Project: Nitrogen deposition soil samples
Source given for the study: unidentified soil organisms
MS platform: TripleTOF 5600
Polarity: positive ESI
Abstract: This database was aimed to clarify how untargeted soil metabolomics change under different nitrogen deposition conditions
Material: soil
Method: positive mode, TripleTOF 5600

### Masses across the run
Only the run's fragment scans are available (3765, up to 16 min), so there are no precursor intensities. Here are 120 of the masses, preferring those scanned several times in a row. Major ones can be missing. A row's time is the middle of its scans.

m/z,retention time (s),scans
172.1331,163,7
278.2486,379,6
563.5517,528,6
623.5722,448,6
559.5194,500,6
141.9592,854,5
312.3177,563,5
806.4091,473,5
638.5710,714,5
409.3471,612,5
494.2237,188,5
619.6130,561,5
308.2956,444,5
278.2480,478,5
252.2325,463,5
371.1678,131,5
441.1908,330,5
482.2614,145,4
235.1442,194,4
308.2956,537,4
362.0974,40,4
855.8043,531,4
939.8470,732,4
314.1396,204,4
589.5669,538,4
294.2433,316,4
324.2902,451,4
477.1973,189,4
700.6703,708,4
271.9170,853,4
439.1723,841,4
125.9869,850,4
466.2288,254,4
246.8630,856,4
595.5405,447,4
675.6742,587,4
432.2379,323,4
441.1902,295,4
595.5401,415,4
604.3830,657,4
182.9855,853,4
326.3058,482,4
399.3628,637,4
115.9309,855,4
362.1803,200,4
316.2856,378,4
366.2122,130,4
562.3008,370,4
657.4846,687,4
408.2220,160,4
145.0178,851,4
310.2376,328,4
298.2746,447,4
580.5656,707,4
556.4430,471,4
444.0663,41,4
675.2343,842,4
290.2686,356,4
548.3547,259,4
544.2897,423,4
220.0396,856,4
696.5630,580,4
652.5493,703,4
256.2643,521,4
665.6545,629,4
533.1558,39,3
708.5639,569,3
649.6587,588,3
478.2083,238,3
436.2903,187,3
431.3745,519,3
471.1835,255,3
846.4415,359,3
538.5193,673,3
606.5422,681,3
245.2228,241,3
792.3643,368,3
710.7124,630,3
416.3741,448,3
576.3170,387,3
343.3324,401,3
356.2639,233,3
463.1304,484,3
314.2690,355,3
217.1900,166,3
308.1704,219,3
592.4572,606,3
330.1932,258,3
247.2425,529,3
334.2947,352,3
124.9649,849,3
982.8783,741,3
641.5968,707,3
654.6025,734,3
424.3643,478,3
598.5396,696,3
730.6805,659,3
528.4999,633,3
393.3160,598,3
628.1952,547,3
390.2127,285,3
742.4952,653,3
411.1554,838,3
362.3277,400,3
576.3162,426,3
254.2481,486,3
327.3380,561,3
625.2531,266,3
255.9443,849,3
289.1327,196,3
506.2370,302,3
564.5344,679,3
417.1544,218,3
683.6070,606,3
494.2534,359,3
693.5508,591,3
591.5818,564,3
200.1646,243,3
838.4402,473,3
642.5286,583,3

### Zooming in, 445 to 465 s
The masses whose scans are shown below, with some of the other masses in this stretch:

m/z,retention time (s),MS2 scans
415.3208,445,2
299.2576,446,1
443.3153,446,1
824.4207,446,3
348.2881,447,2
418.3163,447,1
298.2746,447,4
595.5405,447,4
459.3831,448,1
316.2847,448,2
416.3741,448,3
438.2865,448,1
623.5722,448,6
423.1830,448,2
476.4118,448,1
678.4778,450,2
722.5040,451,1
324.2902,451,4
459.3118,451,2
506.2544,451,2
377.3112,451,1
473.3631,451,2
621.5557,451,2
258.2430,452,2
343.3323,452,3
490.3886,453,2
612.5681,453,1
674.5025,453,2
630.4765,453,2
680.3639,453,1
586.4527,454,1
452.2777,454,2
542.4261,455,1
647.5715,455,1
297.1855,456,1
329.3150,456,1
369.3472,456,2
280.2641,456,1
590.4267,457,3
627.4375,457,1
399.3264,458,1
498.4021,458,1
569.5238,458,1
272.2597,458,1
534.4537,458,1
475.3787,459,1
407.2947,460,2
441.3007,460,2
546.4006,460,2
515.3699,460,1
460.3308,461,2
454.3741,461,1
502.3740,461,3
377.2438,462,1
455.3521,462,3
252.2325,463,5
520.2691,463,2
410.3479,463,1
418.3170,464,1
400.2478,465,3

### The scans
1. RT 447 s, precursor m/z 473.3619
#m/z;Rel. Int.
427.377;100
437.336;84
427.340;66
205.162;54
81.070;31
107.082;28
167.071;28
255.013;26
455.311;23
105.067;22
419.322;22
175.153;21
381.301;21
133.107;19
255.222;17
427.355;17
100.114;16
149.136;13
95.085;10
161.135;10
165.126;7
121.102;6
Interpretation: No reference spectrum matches. No formula scored well. Losses from the precursor: CH2O2 to 427.355. Low-mass fragments fit 121.102 C9H13+.

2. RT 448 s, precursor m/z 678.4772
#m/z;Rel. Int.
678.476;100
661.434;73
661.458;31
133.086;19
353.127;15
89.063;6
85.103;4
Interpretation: Tentative composition C35H68NO11+. This scan alone may not settle the call.

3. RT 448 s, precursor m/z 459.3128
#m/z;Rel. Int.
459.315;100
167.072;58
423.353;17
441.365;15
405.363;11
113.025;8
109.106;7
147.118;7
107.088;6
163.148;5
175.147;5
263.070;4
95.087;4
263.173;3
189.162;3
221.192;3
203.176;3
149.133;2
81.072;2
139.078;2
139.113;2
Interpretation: C28H43O5+; most likely C28H42O5 as [M+H]+. No structure assigned. This scan alone may not settle the call. Estimated probability 0.84.
Peak assignments: 459.315: precursor; 221.192: C15H25O+; 175.147: C13H19+; 167.072: C9H11O3+; 163.148: C12H19+; 149.133: C11H17+; 147.118: C11H15+; 139.113: C9H15O+; 113.025: C5H5O3+
Possible structures for C28H42O5 [M+H]+ (probability): C=C1CCC2C(C)(CC(O)C=C(C)C)C(O)CCC2(C)C1Cc1c(OC)oc(C)c(C)c1=O, p=0.07; candelalide C, C=C1CCC2C3(C)CCC(C(C)(C)O)OC3CCC2(C)C1Cc1c(OC)oc(C)c(C)c1=O, p=0.05; something else, p=0.88

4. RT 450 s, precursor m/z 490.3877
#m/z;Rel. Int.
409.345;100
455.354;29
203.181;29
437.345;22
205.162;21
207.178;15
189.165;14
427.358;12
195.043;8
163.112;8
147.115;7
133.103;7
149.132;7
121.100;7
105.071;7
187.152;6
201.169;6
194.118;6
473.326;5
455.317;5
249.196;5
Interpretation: [M+NH4]+ of C30H48O4; a weak lead is Maslinic acid, CC1(C)CCC2(C(=O)O)CCC3(C)C(=CCC4C5(C)CC(O)C(O)C(C)(C)C5CCC43C)C2C1 or something close to it. Estimated probability 0.56. Likely class: Prenol lipids.
Peak assignments: 455.354: C30H47O3+ (H2O + NH3 lost); 437.345: C30H45O2+ (2 H2O + NH3 lost); 427.358: C29H47O2+ (CH5NO2 lost); 409.345: C29H45O+; 203.181: C15H23+; 194.118: C11H16NO2+; 189.165: C14H21+; 163.112: C11H15O+; 149.132: C11H17+; 133.103: C10H13+; 121.100: C9H13+; 105.071: C8H9+
Possible structures for C30H48O4 [M+NH4]+ (probability): Maslinic acid, CC1(C)CCC2(C(=O)O)CCC3(C)C(=CCC4C5(C)CC(O)C(O)C(C)(C)C5CCC43C)C2C1, p=0.19; Corosolic acid, CC1CCC2(C(=O)O)CCC3(C)C(=CCC4C5(C)CC(O)C(O)C(C)(C)C5CCC43C)C2C1C, p=0.15; something else, p=0.66

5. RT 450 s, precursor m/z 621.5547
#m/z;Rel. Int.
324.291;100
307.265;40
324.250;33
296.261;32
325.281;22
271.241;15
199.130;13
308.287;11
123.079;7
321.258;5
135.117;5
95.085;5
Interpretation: Tentative composition C38H73N2O4+. Estimated probability 0.61.
Peak assignments: 324.291: C20H38NO2+; 321.258: C24H33+; 307.265: C20H35O2+; 296.261: C18H34NO2+; 135.117: C10H15+; 95.085: C7H11+

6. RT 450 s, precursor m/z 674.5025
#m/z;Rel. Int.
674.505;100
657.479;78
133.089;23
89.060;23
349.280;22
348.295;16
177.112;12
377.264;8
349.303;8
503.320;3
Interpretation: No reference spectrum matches. No formula scored well. Losses from the precursor: NH3 to 657.479. Low-mass fragments fit 89.060 C4H9O2+. Often a marker: 89.060 (polyethylene glycol unit); isomers are possible.

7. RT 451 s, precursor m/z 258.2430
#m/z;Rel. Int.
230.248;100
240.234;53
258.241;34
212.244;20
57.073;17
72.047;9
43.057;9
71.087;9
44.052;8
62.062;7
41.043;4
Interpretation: C15H32NO2+; most likely C15H31NO2 as [M+H]+. No structure assigned. This scan alone may not settle the call. Estimated probability 0.91.
Peak assignments: 258.241: precursor; 240.234: C15H30NO+ (H2O lost); 230.248: C14H32NO+ (CO lost); 71.087: C5H11+ (C10H21NO2 lost)
Possible structures for C15H31NO2 [M+H]+ (probability): CCCCCCCCCCCCN(C=O)CCO (in silico), p=0.11; something else, p=0.89

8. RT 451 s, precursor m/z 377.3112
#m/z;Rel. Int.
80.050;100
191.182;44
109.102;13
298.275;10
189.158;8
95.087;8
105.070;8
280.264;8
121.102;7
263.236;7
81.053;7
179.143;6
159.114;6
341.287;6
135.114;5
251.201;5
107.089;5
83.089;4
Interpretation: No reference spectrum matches. No formula scored well. Low-mass fragments fit 121.102 C9H13+, 109.102 C8H13+, 105.070 C8H9+, 80.050 C5H6N+.

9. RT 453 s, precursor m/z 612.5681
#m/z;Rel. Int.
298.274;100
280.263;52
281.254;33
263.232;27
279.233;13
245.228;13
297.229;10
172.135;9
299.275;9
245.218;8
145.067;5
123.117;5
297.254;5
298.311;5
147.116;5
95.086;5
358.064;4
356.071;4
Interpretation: Ion formula C36H74N3O4+; adduct and structure open. Another ion of the same compound would help confirm this. Estimated probability 0.96.
Peak assignments: 298.311: C19H40NO+; 298.274: C18H36NO2+; 297.254: C17H33N2O2+; 280.263: C18H34NO+; 279.233: C18H31O2+; 263.232: C13H31N2O3+; 245.228: C18H29+; 172.135: C9H18NO2+; 147.116: C11H15+; 123.117: C9H15+; 95.086: C7H11+

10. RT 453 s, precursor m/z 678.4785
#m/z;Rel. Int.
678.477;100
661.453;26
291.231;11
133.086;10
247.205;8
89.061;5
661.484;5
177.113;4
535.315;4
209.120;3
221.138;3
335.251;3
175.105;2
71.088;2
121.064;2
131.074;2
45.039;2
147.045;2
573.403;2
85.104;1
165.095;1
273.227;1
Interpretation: C35H68NO11+; most likely C35H64O11 as [M+NH4]+. No structure assigned. Estimated probability 0.96.
Peak assignments: 678.477: precursor; 661.453: C35H65O11+ (NH3 lost); 573.403: C31H57O9+ (C4H11NO2 lost); 535.315: C26H47O11+ (C9H21N lost); 291.231: C19H31O2+; 247.205: C17H27O+; 221.138: C10H21O5+; 177.113: C8H17O4+; 147.045: C9H7O2+; 133.086: C6H13O3+; 121.064: C8H9O+; 89.061: C4H9O2+
Possible structures for C35H64O11 [M+NH4]+ (probability): CCCCCCCCCc1ccc(OCCOCCOCCOCCOCCOCCOCCOCCOCCOCCO)cc1, p=0.49; CCCCCCCCCc1ccccc1OCCOCCOCCOCCOCCOCCOCCOCCOCCOCCO, p=0.09; CCC(C)CCC(CC)c1ccc(OCCOCCOCCOCCOCCOCCOCCOCCOCCOCCO)cc1, p=0.04; CC(C)C(C)CC(C)(C)c1ccc(OCCOCCOCCOCCOCCOCCOCCOCCOCCOCCO)cc1, p=0.04; something else, p=0.34

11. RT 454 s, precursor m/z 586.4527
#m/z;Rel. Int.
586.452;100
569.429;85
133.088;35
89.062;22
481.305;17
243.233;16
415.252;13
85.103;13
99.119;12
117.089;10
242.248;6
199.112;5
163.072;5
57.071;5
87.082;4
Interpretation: Ion formula C29H64NO10+; adduct and structure open. Estimated probability 0.95.
Peak assignments: 586.452: precursor; 569.429: C29H61O10+ (NH3 lost); 415.252: C18H39O10+ (C11H25N lost); 243.233: C15H31O2+; 242.248: C15H32NO+; 199.112: C14H15O+; 87.082: C5H11O+; 85.103: C6H13+; 57.071: C4H9+

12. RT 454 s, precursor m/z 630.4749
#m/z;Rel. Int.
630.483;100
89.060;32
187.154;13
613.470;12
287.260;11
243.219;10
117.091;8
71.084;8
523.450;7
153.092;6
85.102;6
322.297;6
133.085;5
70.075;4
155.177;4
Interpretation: Ion formula C31H68NO11+; adduct and structure open. This scan alone may not settle the call. Estimated probability 0.90.
Peak assignments: 630.483: precursor; 287.260: C17H35O3+; 153.092: C9H13O2+; 133.085: C6H13O3+; 117.091: C6H13O2+; 89.060: C4H9O2+; 85.102: C6H13+; 71.084: C5H11+

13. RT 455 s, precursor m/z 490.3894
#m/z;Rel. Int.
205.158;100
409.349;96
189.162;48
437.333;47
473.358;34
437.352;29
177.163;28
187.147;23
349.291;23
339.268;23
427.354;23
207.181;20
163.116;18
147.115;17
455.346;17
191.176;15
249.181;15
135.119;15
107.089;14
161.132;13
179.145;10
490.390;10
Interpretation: Ion formula C30H52NO4+; adduct and structure open. Estimated probability 0.97.
Peak assignments: 490.390: precursor; 427.354: C29H47O2+ (CH5NO2 lost); 409.349: C29H45O+; 205.158: C14H21O+; 189.162: C14H21+; 187.147: C14H19+; 179.145: C12H19O+; 177.163: C13H21+; 161.132: C12H17+

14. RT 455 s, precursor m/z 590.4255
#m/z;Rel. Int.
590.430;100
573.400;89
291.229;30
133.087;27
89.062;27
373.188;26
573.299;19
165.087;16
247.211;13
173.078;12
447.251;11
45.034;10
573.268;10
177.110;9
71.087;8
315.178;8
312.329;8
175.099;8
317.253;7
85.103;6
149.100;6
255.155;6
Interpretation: [M+NH4]+ of C31H56O9, probably CCCCCCCCCc1ccc(OCCOCCOCCOCCOCCOCCOCCOCCO)cc1.

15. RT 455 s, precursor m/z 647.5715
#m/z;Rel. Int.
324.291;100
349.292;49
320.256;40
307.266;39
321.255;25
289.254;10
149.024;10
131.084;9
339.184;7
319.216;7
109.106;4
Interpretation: Tentative composition C40H75N2O4+. This scan alone may not settle the call. Estimated probability 0.73.
Peak assignments: 349.292: C26H37+; 324.291: C20H38NO2+; 320.256: C20H34NO2+; 307.266: C20H35O2+; 289.254: C20H33O+; 149.024: C8H5O3+

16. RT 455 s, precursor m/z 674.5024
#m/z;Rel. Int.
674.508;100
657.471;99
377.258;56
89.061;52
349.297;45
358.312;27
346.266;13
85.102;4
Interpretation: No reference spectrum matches. Tentative formulas, best first: C40H68NO7+ 0.17. Low-mass fragments fit 89.061 C4H9O2+. Often a marker: 89.061 (polyethylene glycol unit); isomers are possible.

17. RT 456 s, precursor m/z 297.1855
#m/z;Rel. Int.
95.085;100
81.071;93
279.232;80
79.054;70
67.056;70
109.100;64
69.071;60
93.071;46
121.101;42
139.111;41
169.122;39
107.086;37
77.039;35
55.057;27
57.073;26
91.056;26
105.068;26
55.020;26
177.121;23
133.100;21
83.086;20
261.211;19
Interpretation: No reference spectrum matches. No formula scored well. Low-mass fragments fit 107.086 C8H11+, 93.071 C7H9+, 83.086 C6H11+, 81.071 C6H9+, 79.054 C6H7+, 77.039 C6H5+, 69.071 C5H9+, 67.056 C5H7+.

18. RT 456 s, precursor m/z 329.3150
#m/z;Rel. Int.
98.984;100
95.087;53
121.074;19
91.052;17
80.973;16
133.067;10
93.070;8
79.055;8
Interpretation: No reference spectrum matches. No formula scored well. Low-mass fragments fit 95.087 C7H11+, 79.055 C6H7+.

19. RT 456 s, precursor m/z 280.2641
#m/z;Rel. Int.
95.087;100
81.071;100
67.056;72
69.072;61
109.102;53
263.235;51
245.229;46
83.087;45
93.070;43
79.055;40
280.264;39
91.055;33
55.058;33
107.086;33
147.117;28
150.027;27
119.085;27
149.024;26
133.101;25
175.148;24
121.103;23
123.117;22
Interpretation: Ion formula C18H34NO+; adduct and structure open. Estimated probability 1.00.
Peak assignments: 280.264: precursor; 245.229: C18H29+ (H2O + NH3 lost); 147.117: C11H15+; 133.101: C10H13+; 123.117: C9H15+ (C9H19NO lost); 121.103: C9H13+ (C9H21NO lost); 119.085: C9H11+; 109.102: C8H13+ (C10H21NO lost); 107.086: C8H11+ (C10H23NO lost); 95.087: C7H11+ (C11H23NO lost); 93.070: C7H9+ (C11H25NO lost); 91.055: C7H7+; 83.087: C6H11+ (C12H23NO lost); 81.071: C6H9+ (C12H25NO lost); 79.055: C6H7+; 67.056: C5H7+

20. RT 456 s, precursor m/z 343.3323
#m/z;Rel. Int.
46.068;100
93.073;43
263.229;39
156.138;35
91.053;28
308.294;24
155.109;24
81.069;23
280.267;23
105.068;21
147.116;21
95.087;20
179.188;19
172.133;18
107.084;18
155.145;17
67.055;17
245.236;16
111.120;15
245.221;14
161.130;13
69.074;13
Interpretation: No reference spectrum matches. No formula scored well. Losses from the precursor: H2O + NH3 to 308.294. Low-mass fragments fit 67.055 C5H7+.

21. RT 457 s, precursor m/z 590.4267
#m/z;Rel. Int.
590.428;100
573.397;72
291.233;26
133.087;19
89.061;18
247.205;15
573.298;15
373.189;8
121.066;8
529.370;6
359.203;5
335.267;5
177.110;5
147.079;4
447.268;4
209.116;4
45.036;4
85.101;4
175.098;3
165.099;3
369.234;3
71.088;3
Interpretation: C31H60NO9+; most likely C31H56O9 as [M+NH4]+. No structure assigned. Estimated probability 0.74.
Peak assignments: 590.428: precursor; 573.397: C31H57O9+ (NH3 lost); 529.370: C29H53O8+ (C2H7NO lost); 291.233: C19H31O2+; 247.205: C17H27O+; 209.116: C12H17O3+; 175.098: C8H15O4+; 147.079: C10H11O+; 121.066: C8H9O+; 85.101: C6H13+
Possible structures for C31H56O9 [M+NH4]+ (probability): CCCCCCC(C)(C)c1ccc(OCCOCCOCCOCCOCCOCCOCCOCCO)cc1, p=0.19; CCCCCCCCCc1ccc(OCCOCCOCCOCCOCCOCCOCCOCCO)cc1, p=0.18; something else, p=0.63

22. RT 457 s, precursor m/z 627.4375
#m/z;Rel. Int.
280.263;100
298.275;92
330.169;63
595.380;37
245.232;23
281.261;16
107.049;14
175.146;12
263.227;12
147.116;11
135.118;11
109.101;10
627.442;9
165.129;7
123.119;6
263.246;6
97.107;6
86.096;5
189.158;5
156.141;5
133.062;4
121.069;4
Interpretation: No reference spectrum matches. No formula scored well. Low-mass fragments fit 165.129 C11H17O+, 135.118 C10H15+, 86.096 C5H12N+.

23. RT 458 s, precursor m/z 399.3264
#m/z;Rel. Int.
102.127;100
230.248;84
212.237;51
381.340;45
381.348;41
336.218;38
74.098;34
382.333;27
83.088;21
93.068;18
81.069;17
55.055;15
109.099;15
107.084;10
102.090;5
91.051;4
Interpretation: Tentative composition C27H43O2+. This scan alone may not settle the call. Much of the strong signal is not assigned to this ion.

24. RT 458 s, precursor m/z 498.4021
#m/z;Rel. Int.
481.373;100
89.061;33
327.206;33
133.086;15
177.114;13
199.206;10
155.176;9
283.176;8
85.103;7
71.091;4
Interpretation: [M+NH4]+ of C25H52O8; a weak lead is CCCCCCCCCCCOCCOCCOCCOCCOCCOCCOCCO or something close to it. Estimated probability 0.53.
Peak assignments: 481.373: C25H53O8+ (NH3 lost); 283.176: C12H27O7+; 199.206: C13H27O+; 177.114: C8H17O4+; 133.086: C6H13O3+; 89.061: C4H9O2+; 85.103: C6H13+

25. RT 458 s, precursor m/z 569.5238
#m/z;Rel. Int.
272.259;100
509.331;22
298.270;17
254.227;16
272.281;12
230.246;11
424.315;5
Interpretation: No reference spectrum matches. Tentative formulas, best first: C34H69N2O4+ 0.12.

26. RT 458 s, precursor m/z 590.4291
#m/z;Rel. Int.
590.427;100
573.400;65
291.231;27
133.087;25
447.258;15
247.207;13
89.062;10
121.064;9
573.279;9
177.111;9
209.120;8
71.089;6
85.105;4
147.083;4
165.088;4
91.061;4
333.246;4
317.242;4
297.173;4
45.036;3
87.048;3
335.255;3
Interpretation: [M+NH4]+ of C31H56O9; a weak lead is CCCCCCCCCc1ccc(OCCOCCOCCOCCOCCOCCOCCOCCO)cc1 or something close to it. Estimated probability 0.52.
Peak assignments: 590.427: precursor; 573.400: C31H57O9+ (NH3 lost); 447.258: C22H39O9+ (C9H21N lost); 291.231: C19H31O2+; 247.207: C17H27O+; 121.064: C8H9O+
Possible structures for C31H56O9 [M+NH4]+ (probability): CCCCCCCCCc1ccc(OCCOCCOCCOCCOCCOCCOCCOCCO)cc1, p=0.43; CCCCCCC(C)(C)c1ccc(OCCOCCOCCOCCOCCOCCOCCOCCO)cc1, p=0.11; CCCCC(CCCC)c1ccc(OCCOCCOCCOCCOCCOCCOCCOCCO)cc1, p=0.04; CCC(C)CCC(CC)c1ccc(OCCOCCOCCOCCOCCOCCOCCOCCO)cc1, p=0.04; something else, p=0.38

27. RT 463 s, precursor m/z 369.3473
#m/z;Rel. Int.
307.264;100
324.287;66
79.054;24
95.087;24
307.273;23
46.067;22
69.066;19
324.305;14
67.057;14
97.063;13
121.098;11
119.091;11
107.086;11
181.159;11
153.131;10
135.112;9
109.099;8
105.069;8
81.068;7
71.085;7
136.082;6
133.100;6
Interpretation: Tentative composition C22H45N2O2+. Another ion of the same compound would help confirm this.

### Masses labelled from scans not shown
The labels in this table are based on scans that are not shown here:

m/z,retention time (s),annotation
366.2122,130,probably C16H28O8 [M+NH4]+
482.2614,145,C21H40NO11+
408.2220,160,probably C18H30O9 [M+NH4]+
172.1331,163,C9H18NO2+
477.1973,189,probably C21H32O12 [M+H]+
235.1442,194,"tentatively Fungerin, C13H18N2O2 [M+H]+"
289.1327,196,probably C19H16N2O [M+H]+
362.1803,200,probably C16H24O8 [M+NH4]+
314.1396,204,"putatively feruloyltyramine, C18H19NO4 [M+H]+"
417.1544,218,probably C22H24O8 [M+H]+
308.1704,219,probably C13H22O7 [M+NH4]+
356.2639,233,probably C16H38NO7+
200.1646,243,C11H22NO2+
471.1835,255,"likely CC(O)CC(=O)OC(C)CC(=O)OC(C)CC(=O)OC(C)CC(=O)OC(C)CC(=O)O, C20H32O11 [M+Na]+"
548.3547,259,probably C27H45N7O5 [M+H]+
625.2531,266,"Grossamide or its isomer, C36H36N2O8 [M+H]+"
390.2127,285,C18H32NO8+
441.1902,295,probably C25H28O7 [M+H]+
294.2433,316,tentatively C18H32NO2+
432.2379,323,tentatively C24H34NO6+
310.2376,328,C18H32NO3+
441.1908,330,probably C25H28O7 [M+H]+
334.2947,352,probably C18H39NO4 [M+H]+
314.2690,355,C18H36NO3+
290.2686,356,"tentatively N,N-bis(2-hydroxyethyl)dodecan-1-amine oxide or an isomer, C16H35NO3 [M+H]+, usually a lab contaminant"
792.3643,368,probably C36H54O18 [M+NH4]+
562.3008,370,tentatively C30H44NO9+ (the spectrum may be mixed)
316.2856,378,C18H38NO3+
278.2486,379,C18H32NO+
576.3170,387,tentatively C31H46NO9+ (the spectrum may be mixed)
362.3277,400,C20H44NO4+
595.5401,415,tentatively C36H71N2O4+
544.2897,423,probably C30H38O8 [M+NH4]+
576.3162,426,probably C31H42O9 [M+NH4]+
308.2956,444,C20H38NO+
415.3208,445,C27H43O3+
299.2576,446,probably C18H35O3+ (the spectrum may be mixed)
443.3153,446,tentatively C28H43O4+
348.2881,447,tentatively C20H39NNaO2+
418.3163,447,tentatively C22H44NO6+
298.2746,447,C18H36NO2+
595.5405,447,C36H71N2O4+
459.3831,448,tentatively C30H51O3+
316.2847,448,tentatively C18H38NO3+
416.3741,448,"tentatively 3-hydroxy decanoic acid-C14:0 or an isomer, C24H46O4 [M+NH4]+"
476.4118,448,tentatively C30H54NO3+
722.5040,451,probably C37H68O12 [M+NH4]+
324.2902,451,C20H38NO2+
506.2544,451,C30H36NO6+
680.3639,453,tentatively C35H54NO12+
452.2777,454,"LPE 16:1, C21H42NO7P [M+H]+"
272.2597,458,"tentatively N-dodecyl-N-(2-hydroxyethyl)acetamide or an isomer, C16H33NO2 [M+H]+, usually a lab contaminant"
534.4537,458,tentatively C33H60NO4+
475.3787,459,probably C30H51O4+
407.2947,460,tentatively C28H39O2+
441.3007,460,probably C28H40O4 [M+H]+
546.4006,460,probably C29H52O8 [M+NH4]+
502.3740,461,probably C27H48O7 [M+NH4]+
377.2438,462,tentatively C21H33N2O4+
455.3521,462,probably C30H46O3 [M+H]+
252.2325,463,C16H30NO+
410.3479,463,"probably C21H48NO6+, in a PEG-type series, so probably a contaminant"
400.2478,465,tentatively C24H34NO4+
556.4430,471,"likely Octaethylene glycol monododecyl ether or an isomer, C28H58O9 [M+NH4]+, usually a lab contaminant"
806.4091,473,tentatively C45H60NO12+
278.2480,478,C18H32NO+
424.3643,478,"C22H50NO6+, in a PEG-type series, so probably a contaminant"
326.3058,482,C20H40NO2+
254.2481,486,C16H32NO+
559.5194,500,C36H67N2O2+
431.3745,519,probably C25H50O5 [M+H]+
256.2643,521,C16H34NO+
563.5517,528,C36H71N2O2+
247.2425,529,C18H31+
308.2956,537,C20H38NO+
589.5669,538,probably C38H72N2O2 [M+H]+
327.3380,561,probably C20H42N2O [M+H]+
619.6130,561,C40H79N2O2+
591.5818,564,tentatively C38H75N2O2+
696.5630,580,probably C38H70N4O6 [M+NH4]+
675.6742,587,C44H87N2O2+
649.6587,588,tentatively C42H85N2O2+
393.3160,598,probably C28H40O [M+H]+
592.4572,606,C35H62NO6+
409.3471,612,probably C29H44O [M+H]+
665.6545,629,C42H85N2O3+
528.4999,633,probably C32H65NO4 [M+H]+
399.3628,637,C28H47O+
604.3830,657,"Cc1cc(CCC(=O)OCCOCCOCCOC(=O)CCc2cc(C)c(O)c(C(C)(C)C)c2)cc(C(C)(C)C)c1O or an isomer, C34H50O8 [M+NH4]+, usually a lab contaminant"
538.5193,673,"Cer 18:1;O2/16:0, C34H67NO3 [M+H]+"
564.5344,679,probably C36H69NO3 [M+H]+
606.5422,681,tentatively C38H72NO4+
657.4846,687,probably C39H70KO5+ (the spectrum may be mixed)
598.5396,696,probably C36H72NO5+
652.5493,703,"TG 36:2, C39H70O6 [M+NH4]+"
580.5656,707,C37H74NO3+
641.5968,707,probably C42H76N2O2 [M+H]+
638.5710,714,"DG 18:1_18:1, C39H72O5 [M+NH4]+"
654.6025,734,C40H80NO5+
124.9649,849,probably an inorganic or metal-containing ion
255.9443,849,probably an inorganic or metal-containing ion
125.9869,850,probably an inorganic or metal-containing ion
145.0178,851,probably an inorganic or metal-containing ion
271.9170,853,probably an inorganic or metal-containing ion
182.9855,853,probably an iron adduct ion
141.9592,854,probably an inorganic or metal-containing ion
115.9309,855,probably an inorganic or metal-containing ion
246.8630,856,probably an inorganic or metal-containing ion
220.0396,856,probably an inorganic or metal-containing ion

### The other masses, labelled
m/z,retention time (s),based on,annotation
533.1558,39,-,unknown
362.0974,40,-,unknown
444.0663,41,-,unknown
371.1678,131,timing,probably [M+Na]+ of the molecule that gives 366.2122 (C16H28O8)
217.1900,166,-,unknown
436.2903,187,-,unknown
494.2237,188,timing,probably [M+NH4]+ of the molecule that gives 477.1973 (C21H32O12)
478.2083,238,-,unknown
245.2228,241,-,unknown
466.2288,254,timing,probably [M+NH4]+ of the molecule that gives 471.1835 (C20H32O11)
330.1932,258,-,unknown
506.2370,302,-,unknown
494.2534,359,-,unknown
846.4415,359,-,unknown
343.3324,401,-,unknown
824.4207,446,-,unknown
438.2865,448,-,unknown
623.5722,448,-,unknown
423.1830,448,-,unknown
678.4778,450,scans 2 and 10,probably C35H64O11 [M+NH4]+
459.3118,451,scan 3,probably C28H42O5 [M+H]+
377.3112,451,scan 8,unknown
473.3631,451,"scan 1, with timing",probably [M+H]+ of the molecule that gives 490.3886 (tentatively Maslinic acid or an isomer)
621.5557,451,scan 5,tentatively C38H73N2O4+
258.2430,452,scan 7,probably C15H31NO2 [M+H]+
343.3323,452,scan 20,unknown
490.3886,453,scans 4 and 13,"tentatively Maslinic acid or an isomer, C30H48O4 [M+NH4]+"
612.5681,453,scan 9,probably C36H74N3O4+
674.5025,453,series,"likely an ethoxylated polymer, one of a series with steps of C2H4O"
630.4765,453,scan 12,"probably C31H68NO11+, in a PEG-type series, so probably a contaminant"
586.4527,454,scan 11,"C29H64NO10+, in a PEG-type series, so probably a contaminant"
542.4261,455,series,"likely an ethoxylated polymer, one of a series with steps of C2H4O"
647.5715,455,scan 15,tentatively C40H75N2O4+
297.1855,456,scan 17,unknown
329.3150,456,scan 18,unknown
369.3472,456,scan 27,tentatively C22H45N2O2+
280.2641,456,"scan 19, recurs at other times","C18H34NO+ (perhaps background, or a peak's tail)"
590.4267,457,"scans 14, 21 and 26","likely CCCCCCCCCc1ccc(OCCOCCOCCOCCOCCOCCOCCOCCO)cc1, C31H56O9 [M+NH4]+, usually a lab contaminant"
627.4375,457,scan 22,unknown
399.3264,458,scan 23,tentatively C27H43O2+ (the spectrum may be mixed)
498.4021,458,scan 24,"tentatively CCCCCCCCCCCOCCOCCOCCOCCOCCOCCOCCO or an isomer, C25H52O8 [M+NH4]+, usually a lab contaminant"
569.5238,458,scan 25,unknown
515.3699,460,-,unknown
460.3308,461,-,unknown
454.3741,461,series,"likely an ethoxylated polymer, one of a series with steps of C2H4O"
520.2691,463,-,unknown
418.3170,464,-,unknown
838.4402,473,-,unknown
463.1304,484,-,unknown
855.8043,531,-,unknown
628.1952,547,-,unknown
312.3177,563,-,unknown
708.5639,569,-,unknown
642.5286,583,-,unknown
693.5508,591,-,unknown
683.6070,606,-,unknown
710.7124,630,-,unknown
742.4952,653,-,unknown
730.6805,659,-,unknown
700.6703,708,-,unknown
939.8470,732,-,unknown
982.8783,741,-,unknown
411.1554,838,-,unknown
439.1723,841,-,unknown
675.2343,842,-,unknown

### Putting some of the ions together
- At 130 s, 2 masses probably come from one molecule, C16H28O8: 366.2122 [M+NH4]+ and 371.1678 [M+Na]+.
- At 189 s, 2 masses probably come from one molecule, C21H32O12: 477.1973 [M+H]+ and 494.2237 [M+NH4]+.
- At 255 s, 2 masses probably come from one molecule, likely CC(O)CC(=O)OC(C)CC(=O)OC(C)CC(=O)OC(C)CC(=O)OC(C)CC(=O)O (C20H32O11): 471.1835 [M+Na]+ and 466.2288 [M+NH4]+.
- At 453 s, 2 masses probably come from one molecule, tentatively Maslinic acid or an isomer (C30H48O4): 490.3886 [M+NH4]+ and 473.3631 [M+H]+.